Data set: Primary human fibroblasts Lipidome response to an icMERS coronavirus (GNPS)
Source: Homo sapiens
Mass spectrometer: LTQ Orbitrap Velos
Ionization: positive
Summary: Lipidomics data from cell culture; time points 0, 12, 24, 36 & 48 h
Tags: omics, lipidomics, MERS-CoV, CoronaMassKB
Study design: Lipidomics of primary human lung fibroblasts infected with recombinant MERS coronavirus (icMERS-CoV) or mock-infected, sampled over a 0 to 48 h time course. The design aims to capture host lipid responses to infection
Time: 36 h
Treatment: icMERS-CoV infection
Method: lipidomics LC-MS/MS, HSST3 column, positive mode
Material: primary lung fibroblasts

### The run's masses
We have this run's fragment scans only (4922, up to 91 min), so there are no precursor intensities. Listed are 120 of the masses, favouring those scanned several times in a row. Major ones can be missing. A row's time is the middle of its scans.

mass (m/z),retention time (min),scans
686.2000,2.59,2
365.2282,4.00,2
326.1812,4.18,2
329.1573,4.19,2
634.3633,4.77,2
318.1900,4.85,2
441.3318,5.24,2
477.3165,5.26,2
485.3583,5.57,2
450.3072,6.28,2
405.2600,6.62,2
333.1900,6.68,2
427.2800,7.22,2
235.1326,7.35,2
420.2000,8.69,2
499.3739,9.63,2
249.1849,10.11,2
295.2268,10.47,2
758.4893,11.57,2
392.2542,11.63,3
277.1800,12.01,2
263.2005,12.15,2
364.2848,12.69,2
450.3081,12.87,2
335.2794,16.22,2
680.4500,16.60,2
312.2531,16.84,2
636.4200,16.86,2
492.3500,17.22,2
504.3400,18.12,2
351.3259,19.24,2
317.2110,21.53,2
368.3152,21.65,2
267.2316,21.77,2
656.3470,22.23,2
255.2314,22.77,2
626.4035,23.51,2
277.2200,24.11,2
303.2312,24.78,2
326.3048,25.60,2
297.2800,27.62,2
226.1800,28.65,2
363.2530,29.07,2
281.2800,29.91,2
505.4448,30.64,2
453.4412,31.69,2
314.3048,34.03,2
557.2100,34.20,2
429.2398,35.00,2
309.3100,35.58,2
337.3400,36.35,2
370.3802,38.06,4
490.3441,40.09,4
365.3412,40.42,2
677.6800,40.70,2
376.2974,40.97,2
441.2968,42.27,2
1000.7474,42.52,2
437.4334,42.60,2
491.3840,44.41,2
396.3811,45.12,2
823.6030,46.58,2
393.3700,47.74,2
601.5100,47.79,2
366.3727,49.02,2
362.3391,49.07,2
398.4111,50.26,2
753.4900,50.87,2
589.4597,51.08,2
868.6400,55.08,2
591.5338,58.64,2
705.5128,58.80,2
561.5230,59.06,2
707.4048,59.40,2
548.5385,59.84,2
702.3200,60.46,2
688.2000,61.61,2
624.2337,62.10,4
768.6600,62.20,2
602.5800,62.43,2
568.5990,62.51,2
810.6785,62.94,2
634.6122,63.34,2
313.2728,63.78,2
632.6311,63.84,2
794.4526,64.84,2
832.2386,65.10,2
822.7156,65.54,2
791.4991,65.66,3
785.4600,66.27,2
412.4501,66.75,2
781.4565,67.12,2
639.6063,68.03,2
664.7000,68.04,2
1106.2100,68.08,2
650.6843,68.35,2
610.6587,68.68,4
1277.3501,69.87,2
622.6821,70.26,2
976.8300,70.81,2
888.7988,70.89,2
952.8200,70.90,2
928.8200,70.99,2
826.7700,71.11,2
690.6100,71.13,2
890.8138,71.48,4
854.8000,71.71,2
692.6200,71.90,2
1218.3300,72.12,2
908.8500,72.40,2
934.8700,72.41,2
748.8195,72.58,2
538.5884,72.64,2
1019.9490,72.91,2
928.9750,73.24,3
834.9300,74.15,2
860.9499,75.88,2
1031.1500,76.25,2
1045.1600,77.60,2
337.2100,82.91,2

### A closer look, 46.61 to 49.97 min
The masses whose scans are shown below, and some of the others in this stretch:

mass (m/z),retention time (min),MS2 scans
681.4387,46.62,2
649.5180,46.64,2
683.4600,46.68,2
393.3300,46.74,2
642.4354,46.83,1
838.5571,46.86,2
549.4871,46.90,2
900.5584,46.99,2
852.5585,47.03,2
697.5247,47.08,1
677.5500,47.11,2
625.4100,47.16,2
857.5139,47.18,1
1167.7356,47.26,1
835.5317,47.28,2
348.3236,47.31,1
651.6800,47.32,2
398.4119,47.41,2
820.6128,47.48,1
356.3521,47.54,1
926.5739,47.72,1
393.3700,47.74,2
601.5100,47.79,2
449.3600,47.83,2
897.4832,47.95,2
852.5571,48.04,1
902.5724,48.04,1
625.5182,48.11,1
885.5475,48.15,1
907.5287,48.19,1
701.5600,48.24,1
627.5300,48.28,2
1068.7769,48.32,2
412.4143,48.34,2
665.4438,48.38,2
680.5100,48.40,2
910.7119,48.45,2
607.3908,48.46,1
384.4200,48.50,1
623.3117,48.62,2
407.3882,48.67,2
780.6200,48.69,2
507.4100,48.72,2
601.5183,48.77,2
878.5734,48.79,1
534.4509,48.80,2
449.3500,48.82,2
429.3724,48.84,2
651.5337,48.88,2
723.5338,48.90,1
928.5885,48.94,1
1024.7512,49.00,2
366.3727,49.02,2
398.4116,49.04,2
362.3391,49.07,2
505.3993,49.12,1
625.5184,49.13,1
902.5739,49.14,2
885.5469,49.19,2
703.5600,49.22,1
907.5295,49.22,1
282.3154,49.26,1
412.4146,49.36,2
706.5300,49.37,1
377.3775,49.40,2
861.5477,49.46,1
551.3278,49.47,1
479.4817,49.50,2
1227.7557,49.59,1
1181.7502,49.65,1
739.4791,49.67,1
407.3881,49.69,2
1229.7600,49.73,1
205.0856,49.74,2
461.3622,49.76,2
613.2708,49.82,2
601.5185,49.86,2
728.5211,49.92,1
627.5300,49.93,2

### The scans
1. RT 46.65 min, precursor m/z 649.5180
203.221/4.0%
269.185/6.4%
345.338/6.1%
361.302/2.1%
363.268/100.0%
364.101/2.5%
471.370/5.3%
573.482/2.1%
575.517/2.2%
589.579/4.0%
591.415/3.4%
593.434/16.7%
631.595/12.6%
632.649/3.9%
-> Best ion formula, uncertain: C43H69O4+.
Annotated peaks: 363.268 C26H35O+ | 345.338 C21H45O3+

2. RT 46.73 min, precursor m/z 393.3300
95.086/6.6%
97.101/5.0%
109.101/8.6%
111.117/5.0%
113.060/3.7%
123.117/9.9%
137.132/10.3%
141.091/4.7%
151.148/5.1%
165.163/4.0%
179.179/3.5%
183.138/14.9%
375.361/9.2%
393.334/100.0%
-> Fragments with one fitting formula: 165.163 C12H21+, 151.148 C11H19+, 137.132 C10H17+, 123.117 C9H15+, 111.117 C8H15+, 109.101 C8H13+, 97.101 C7H13+, 95.086 C7H11+.

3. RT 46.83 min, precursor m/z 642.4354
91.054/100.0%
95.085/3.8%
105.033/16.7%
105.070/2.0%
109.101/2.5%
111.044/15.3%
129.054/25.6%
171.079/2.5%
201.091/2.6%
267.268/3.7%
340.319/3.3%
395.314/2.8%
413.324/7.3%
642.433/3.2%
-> Likely formula C38H56O7 ([M+NH4]+, ion C38H60NO7+).
Structure candidates for C38H56O7 [M+NH4]+, most likely first: 0.06 CCCCCCCCCCCCCCCCCC(=O)OCC(O)C1OC(c2ccccc2)OC2COC(c3ccccc3)OC21 | 0.04 CC(C)CCCCCCCCCCCCCCC(=O)OCC(O)C1OC(c2ccccc2)OC2COC(c3ccccc3)OC21 | 0.90 not listed
Annotated peaks: 642.433 C38H60NO7+ precursor | 413.324 C24H45O5+ | 129.054 C6H9O3+ | 111.044 C6H7O2+ | 105.033 C7H5O+ | 91.054 C7H7+

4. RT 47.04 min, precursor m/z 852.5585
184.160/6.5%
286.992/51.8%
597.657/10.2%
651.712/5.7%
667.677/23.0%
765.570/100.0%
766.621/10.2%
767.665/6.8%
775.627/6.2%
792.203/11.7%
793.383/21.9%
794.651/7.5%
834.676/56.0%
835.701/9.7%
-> Best ion formula, uncertain: C43H83NO13P+. This ion alone may not settle the call.

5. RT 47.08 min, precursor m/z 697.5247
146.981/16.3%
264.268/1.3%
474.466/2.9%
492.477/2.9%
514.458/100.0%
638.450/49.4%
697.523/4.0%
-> Lipid SM 32:1;O2 (C37H75N2O6P, [M+Na]+); chains and positions are not fixed.
Annotated peaks: 697.523 C37H75N2NaO6P+ precursor | 638.450 C34H66NNaO6P+ (loss of C3H9N) | 146.981 C2H5NaO4P+

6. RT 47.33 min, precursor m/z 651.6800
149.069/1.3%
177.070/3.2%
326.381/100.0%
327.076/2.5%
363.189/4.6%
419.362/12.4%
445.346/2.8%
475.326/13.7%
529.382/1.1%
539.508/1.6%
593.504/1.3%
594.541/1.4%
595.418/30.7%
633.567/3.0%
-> Best ion formula, uncertain: C42H87N2O2+. A better scan would help confirm this.

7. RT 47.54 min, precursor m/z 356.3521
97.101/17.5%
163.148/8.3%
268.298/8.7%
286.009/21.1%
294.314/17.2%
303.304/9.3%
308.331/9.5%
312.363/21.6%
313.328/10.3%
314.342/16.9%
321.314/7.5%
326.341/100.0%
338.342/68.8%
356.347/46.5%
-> Likely formula C22H45NO2 ([M+H]+, ion C22H46NO2+).
Annotated peaks: 338.342 C22H44NO+ (loss of H2O) | 326.341 C21H44NO+ (loss of CH2O) | 321.314 C22H41O+ (loss of H2O + NH3) | 314.342 C20H44NO+ (loss of C2H2O) | 312.363 C21H46N+ (loss of CO2) | 308.331 C21H42N+ (loss of CH4O2) | 303.304 C22H39+ (loss of 2 H2O + NH3) | 294.314 C20H40N+ (loss of C2H6O2) | 268.298 C18H38N+ (loss of C4H8O2) | 163.148 C12H19+ | 97.101 C7H13+

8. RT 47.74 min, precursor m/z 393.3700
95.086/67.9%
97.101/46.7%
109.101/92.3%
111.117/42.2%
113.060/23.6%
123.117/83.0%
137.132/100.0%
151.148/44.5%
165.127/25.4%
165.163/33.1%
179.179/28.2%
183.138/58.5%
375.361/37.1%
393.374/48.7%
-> Best ion formula, uncertain: C26H49O2+.
Annotated peaks: 393.374 C26H49O2+ precursor | 375.361 C26H47O+ (loss of H2O) | 183.138 C11H19O2+ | 179.179 C13H23+ | 165.163 C12H21+ | 165.127 C11H17O+ | 151.148 C11H19+ | 137.132 C10H17+ | 123.117 C9H15+ | 113.060 C6H9O2+ | 111.117 C8H15+ | 109.101 C8H13+ | 97.101 C7H13+ | 95.086 C7H11+

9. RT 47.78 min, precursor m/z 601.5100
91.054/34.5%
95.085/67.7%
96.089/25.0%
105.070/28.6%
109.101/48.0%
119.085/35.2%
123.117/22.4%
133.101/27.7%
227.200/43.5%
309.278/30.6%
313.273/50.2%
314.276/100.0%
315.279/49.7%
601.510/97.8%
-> Fragments with one fitting formula: 133.101 C10H13+, 123.117 C9H15+, 119.085 C9H11+, 109.101 C8H13+, 105.070 C8H9+, 95.085 C7H11+, 91.054 C7H7+.

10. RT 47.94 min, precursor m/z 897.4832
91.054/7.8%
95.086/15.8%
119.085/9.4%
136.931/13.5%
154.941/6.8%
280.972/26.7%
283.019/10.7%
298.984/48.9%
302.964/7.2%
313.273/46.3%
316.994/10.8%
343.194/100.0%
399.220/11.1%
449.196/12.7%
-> Fragments with one fitting formula: 119.085 C9H11+, 95.086 C7H11+, 91.054 C7H7+.

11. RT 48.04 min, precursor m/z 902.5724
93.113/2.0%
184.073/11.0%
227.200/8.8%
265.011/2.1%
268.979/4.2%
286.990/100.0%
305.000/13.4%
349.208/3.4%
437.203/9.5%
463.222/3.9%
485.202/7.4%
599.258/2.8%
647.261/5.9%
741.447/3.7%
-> Likely the lipid PI 38:5 (C47H81O13P, [M+NH4]+). This ion alone may not settle the call.
Annotated peaks: 227.200 C14H27O2+ | 184.073 C5H15NO4P+

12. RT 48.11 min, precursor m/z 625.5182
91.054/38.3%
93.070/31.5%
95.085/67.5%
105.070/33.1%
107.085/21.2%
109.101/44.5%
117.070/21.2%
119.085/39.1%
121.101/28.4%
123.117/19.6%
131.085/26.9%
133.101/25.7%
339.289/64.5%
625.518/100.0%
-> Composition C41H69O4+; not identified further. Class: Glycerolipids.
Annotated peaks: 625.518 C41H69O4+ precursor | 339.289 C21H39O3+ | 133.101 C10H13+ | 131.085 C10H11+ | 123.117 C9H15+ | 121.101 C9H13+ | 119.085 C9H11+ | 117.070 C9H9+ | 109.101 C8H13+ | 107.085 C8H11+ | 105.070 C8H9+ | 95.085 C7H11+ | 93.070 C7H9+ | 91.054 C7H7+

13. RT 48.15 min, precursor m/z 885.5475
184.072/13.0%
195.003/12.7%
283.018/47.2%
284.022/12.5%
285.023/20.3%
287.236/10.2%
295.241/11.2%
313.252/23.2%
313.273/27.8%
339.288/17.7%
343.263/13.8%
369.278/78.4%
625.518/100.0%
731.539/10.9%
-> Likely formula C47H81O13P ([M+H]+, ion C47H82O13P+). Class: Glycerophospholipids.
Annotated peaks: 343.263 C23H35O2+ | 339.288 C21H39O3+ | 313.273 C19H37O3+ | 313.252 C22H33O+ | 287.236 C20H31O+

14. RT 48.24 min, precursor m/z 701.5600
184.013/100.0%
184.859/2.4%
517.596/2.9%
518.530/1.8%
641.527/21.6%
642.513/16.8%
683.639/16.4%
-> A weak lead: SM 34:2;O2, C39H77N2O6P, [M+H]+. A better scan would help confirm this.
Annotated peaks: 641.527 C38H74O5P+ (loss of CH4N2O)

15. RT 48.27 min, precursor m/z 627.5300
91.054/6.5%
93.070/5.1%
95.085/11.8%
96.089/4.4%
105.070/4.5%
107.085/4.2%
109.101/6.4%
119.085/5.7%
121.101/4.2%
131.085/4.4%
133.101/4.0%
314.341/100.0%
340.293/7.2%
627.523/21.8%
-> Fragments with one fitting formula: 119.085 C9H11+, 109.101 C8H13+, 95.085 C7H11+, 93.070 C7H9+, 91.054 C7H7+. Tentative formulas, best first: C36H71N2O6+, score 0.18.

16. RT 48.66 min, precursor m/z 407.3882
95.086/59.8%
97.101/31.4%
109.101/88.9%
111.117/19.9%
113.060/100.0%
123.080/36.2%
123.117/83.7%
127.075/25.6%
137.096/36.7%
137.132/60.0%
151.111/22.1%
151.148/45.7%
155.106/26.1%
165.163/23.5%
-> Composition C27H51O2+; not identified further.
Annotated peaks: 165.163 C12H21+ | 155.106 C9H15O2+ | 151.148 C11H19+ | 151.111 C10H15O+ | 137.132 C10H17+ | 137.096 C9H13O+ | 127.075 C7H11O2+ | 123.117 C9H15+ | 123.080 C8H11O+ | 113.060 C6H9O2+ | 111.117 C8H15+ | 109.101 C8H13+ | 97.101 C7H13+ | 95.086 C7H11+

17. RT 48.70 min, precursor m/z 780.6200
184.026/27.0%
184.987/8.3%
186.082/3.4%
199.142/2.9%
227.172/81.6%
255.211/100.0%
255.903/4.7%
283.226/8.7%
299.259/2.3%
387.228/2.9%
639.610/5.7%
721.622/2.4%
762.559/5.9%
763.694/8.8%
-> Composition C42H86NO11+; not identified further. A better scan would help confirm this. Much of the strong signal is not assigned to this ion.

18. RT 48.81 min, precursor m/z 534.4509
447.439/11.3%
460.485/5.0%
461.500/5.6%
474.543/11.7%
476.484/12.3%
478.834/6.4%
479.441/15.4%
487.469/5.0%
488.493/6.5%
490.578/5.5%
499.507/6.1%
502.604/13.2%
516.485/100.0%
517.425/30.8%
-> Best ion formula, uncertain: C33H60NO4+.

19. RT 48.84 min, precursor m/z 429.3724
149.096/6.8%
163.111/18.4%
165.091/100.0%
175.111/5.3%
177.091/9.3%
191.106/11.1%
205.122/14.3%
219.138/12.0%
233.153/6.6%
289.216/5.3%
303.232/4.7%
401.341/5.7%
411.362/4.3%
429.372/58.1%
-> Composition C29H49O2+; not identified further. Class: Prenol lipids.
Annotated peaks: 429.372 C29H49O2+ precursor | 411.362 C29H47O+ (loss of H2O) | 401.341 C27H45O2+ (loss of C2H4) | 303.232 C20H31O2+ (loss of C9H18) | 289.216 C19H29O2+ (loss of C10H20) | 233.153 C15H21O2+ (loss of C14H28) | 219.138 C14H19O2+ | 205.122 C13H17O2+ | 191.106 C12H15O2+ | 177.091 C11H13O2+ | 175.111 C12H15O+ | 165.091 C10H13O2+ | 163.111 C11H15O+ | 149.096 C10H13O+

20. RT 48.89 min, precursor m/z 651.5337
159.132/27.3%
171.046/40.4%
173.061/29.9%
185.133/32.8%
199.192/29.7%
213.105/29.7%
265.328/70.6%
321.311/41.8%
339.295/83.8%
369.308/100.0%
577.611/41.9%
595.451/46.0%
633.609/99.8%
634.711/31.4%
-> Best ion formula, uncertain: C43H71O4+. Much of the strong signal is not assigned to this ion.

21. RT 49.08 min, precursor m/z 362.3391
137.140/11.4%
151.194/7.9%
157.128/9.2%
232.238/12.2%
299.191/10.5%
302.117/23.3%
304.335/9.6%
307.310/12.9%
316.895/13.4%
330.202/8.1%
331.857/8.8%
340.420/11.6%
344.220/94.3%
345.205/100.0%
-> Best ion formula, uncertain: C24H44NO+. A better scan would help confirm this.

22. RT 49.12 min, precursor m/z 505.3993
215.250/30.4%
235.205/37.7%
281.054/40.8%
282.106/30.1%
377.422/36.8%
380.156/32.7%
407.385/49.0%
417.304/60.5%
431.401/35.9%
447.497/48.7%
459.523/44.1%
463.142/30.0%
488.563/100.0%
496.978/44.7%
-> Losses from the precursor: C2H2O3 to 431.401.

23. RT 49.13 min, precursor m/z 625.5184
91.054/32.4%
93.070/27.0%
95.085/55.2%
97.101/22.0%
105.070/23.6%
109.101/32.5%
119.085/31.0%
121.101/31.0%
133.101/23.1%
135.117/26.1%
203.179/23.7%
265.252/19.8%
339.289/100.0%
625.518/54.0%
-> Composition C41H69O4+; not identified further. Class: Glycerolipids.
Annotated peaks: 625.518 C41H69O4+ precursor | 339.289 C21H39O3+ | 265.252 C18H33O+ | 203.179 C15H23+ | 135.117 C10H15+ | 133.101 C10H13+ | 121.101 C9H13+ | 119.085 C9H11+ | 109.101 C8H13+ | 105.070 C8H9+ | 97.101 C7H13+ | 95.085 C7H11+ | 93.070 C7H9+ | 91.054 C7H7+

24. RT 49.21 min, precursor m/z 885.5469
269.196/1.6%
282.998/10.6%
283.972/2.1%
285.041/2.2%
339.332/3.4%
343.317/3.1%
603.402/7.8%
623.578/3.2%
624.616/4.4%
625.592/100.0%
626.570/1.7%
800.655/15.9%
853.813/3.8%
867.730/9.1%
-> Lipid PI 38:5 (C47H81O13P, [M+H]+); chains and positions are not fixed. This ion alone may not settle the call.
Annotated peaks: 625.592 C43H77O2+ | 603.402 C32H60O8P+ | 282.998 C11H8O7P+

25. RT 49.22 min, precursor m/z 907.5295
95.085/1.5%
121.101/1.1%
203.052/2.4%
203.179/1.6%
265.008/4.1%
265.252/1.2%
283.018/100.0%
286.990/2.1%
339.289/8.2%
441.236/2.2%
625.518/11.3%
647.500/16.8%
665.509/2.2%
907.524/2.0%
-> Comes out with scan 24, and the two masses fit one molecule, C47H81O13P, as [M+H]+ there and [M+Na]+ here. That would make the ion C47H81NaO13P+.
Annotated peaks: 907.524 C47H81NaO13P+ precursor | 265.008 C6H11NaO8P+

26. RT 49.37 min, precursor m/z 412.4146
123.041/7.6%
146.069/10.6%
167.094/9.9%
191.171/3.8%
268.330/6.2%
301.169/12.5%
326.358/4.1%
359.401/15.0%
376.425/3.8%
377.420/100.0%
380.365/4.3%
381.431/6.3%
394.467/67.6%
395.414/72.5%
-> Best ion formula, uncertain: C26H54NO2+. Much of the strong signal is not assigned to this ion.

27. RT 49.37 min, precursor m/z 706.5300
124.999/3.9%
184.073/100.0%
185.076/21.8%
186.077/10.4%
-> Likely formula C38H76NO8P ([M+H]+, ion C38H77NO8P+). Class: Glycerophospholipids.
Annotated peaks: 184.073 C5H15NO4P+

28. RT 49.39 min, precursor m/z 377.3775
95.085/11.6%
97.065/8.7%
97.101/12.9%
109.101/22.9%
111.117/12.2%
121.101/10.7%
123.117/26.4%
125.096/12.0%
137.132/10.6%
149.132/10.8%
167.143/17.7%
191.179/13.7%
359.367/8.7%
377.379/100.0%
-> Best ion formula, uncertain: C26H49O+.
Annotated peaks: 377.379 C26H49O+ precursor | 359.367 C26H47+ (loss of H2O) | 191.179 C14H23+ (loss of C12H26O) | 167.143 C11H19O+ | 149.132 C11H17+ | 137.132 C10H17+ | 125.096 C8H13O+ | 123.117 C9H15+ | 121.101 C9H13+ | 111.117 C8H15+ | 109.101 C8H13+ | 97.101 C7H13+ | 97.065 C6H9O+ | 95.085 C7H11+

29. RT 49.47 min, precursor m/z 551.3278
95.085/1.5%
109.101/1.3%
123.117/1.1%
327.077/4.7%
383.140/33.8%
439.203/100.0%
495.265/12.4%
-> Tentatively bis(2,4-ditert-butylphenyl) phenyl phosphate, CC(C)(C)c1ccc(OP(=O)(Oc2ccccc2)Oc2ccc(C(C)(C)C)cc2C(C)(C)C)c(C(C)(C)C)c1 or a related isomer (C34H47O4P, [M+H]+). Class: Organic phosphoric acids and derivatives.
Structure candidates for C34H47O4P [M+H]+, most likely first: 0.33 bis(2,4-ditert-butylphenyl) phenyl phosphate, CC(C)(C)c1ccc(OP(=O)(Oc2ccccc2)Oc2ccc(C(C)(C)C)cc2C(C)(C)C)c(C(C)(C)C)c1 | 0.67 not listed
Annotated peaks: 495.265 C30H40O4P+ (loss of C4H8) | 439.203 C26H32O4P+ (loss of C8H16) | 383.140 C22H24O4P+ (loss of C12H24) | 327.077 C18H16O4P+

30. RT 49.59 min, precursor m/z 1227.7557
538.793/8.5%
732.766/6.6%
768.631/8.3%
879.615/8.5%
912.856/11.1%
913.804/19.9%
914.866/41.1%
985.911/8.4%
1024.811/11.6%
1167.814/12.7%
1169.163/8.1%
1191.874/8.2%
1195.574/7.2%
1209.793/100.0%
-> Best ion formula, uncertain: C60H111N2O23+. This ion alone may not settle the call. Much of the strong signal is not assigned to this ion.

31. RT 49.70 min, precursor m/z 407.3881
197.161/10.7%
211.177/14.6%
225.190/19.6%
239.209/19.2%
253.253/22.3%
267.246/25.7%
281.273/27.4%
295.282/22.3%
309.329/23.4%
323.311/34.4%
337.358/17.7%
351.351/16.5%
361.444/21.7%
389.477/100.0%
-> Composition C27H51O2+; not identified further. A better scan would help confirm this. Much of the strong signal is not assigned to this ion.

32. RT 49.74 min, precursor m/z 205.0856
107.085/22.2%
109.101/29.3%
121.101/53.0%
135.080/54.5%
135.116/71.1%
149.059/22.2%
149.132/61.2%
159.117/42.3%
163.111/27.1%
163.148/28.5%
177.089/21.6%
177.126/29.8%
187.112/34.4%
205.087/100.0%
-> Composition C12H13O3+; not identified further.

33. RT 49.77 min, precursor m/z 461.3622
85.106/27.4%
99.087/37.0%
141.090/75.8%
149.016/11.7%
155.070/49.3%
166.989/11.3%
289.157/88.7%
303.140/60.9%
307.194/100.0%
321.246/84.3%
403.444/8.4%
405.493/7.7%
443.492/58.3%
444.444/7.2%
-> Composition C29H49O4+; not identified further. A better scan would help confirm this. Much of the strong signal is not assigned to this ion.

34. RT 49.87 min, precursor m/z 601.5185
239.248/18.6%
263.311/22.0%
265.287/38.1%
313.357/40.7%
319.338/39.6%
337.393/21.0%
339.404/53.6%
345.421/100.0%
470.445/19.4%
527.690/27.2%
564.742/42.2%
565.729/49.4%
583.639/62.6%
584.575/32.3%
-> Best ion formula, uncertain: C39H69O4+. A better scan would help confirm this.

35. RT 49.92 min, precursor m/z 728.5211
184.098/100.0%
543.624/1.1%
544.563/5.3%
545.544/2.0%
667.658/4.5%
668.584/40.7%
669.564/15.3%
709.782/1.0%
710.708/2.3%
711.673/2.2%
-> Best ion formula, uncertain: C40H75NO8P+. A better scan would help confirm this.

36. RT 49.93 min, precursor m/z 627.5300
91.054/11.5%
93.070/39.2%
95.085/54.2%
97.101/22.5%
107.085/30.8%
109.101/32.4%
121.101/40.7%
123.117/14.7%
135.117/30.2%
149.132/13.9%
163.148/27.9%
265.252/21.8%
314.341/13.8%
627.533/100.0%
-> Best ion formula, uncertain: C41H71O4+. A better scan would help confirm this.
Annotated peaks: 627.533 C41H71O4+ precursor | 265.252 C18H33O+ | 163.148 C12H19+ | 149.132 C11H17+ | 135.117 C10H15+ | 123.117 C9H15+ | 121.101 C9H13+ | 109.101 C8H13+ | 107.085 C8H11+ | 97.101 C7H13+ | 95.085 C7H11+ | 93.070 C7H9+ | 91.054 C7H7+

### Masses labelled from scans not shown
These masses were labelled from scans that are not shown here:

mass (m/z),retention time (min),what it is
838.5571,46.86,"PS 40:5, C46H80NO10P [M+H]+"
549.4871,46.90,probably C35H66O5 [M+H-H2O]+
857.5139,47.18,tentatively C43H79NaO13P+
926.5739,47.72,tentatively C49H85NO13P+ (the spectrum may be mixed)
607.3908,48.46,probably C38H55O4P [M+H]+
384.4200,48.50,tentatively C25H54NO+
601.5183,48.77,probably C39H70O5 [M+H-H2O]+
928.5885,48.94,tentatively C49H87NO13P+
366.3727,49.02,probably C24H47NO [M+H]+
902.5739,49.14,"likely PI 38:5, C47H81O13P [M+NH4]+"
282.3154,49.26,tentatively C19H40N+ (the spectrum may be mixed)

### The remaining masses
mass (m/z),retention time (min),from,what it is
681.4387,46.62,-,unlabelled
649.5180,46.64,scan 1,tentatively C43H69O4+
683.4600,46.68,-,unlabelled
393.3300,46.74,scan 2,unlabelled
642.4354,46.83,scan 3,probably C38H56O7 [M+NH4]+
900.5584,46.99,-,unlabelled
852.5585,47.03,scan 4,tentatively C43H83NO13P+
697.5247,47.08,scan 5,"SM 32:1;O2, C37H75N2O6P [M+Na]+"
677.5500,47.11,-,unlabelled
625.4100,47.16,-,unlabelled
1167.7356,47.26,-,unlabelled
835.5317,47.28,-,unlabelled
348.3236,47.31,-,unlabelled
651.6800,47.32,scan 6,tentatively C42H87N2O2+
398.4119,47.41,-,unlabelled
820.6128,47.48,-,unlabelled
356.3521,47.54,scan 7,probably C22H45NO2 [M+H]+
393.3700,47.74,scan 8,tentatively C26H49O2+
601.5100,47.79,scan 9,unlabelled
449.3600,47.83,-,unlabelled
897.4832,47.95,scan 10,unlabelled
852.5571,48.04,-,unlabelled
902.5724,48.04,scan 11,"likely PI 38:5, C47H81O13P [M+NH4]+"
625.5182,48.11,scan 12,C41H69O4+
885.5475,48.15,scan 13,probably C47H81O13P [M+H]+
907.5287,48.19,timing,probably [M+Na]+ of the molecule that gives 885.5475 (C47H81O13P)
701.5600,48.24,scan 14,"tentatively SM 34:2;O2, C39H77N2O6P [M+H]+"
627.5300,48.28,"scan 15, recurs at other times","unlabelled (perhaps background, or a peak's tail)"
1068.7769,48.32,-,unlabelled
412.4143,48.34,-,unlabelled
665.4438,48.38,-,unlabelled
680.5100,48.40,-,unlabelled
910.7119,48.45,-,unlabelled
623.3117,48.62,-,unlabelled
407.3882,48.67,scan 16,C27H51O2+
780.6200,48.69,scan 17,probably C42H86NO11+ (the spectrum may be mixed)
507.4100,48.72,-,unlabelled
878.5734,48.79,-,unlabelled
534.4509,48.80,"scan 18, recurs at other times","tentatively C33H60NO4+ (perhaps background, or a peak's tail)"
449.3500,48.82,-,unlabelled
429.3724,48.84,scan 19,C29H49O2+
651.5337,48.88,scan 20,tentatively C43H71O4+ (the spectrum may be mixed)
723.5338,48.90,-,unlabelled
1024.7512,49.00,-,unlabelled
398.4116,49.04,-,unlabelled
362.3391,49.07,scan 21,tentatively C24H44NO+
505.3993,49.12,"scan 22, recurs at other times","unlabelled (perhaps background, or a peak's tail)"
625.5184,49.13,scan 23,C41H69O4+
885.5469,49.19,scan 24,"likely PI 38:5, C47H81O13P [M+H]+"
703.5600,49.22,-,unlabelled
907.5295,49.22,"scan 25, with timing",probably [M+Na]+ of the molecule that gives 885.5469 (likely PI 38:5)
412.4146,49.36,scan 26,tentatively C26H54NO2+ (the spectrum may be mixed)
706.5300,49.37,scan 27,probably C38H76NO8P [M+H]+
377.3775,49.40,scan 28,tentatively C26H49O+
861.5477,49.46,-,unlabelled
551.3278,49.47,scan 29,"tentatively bis(2,4-ditert-butylphenyl) phenyl phosphate or an isomer, C34H47O4P [M+H]+, usually a lab contaminant"
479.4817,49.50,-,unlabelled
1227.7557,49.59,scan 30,tentatively C60H111N2O23+ (the spectrum may be mixed)
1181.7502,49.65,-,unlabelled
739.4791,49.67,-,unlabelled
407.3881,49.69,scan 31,probably C27H51O2+ (the spectrum may be mixed)
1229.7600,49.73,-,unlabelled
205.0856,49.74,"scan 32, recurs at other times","probably C12H13O3+ (perhaps background, or a peak's tail)"
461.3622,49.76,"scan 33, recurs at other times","probably C29H49O4+ (the spectrum may be mixed) (perhaps background, or a peak's tail)"
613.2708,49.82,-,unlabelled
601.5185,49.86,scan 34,tentatively C39H69O4+
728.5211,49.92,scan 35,tentatively C40H75NO8P+
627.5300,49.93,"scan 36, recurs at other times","tentatively C41H71O4+ (perhaps background, or a peak's tail)"

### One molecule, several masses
- At 48.15 min, 2 masses probably come from one molecule, C47H81O13P: 885.5475 [M+H]+ and 907.5287 [M+Na]+.
- At 49.19 min, 2 masses probably come from one molecule, likely PI 38:5 (C47H81O13P): 885.5469 [M+H]+ and 907.5295 [M+Na]+.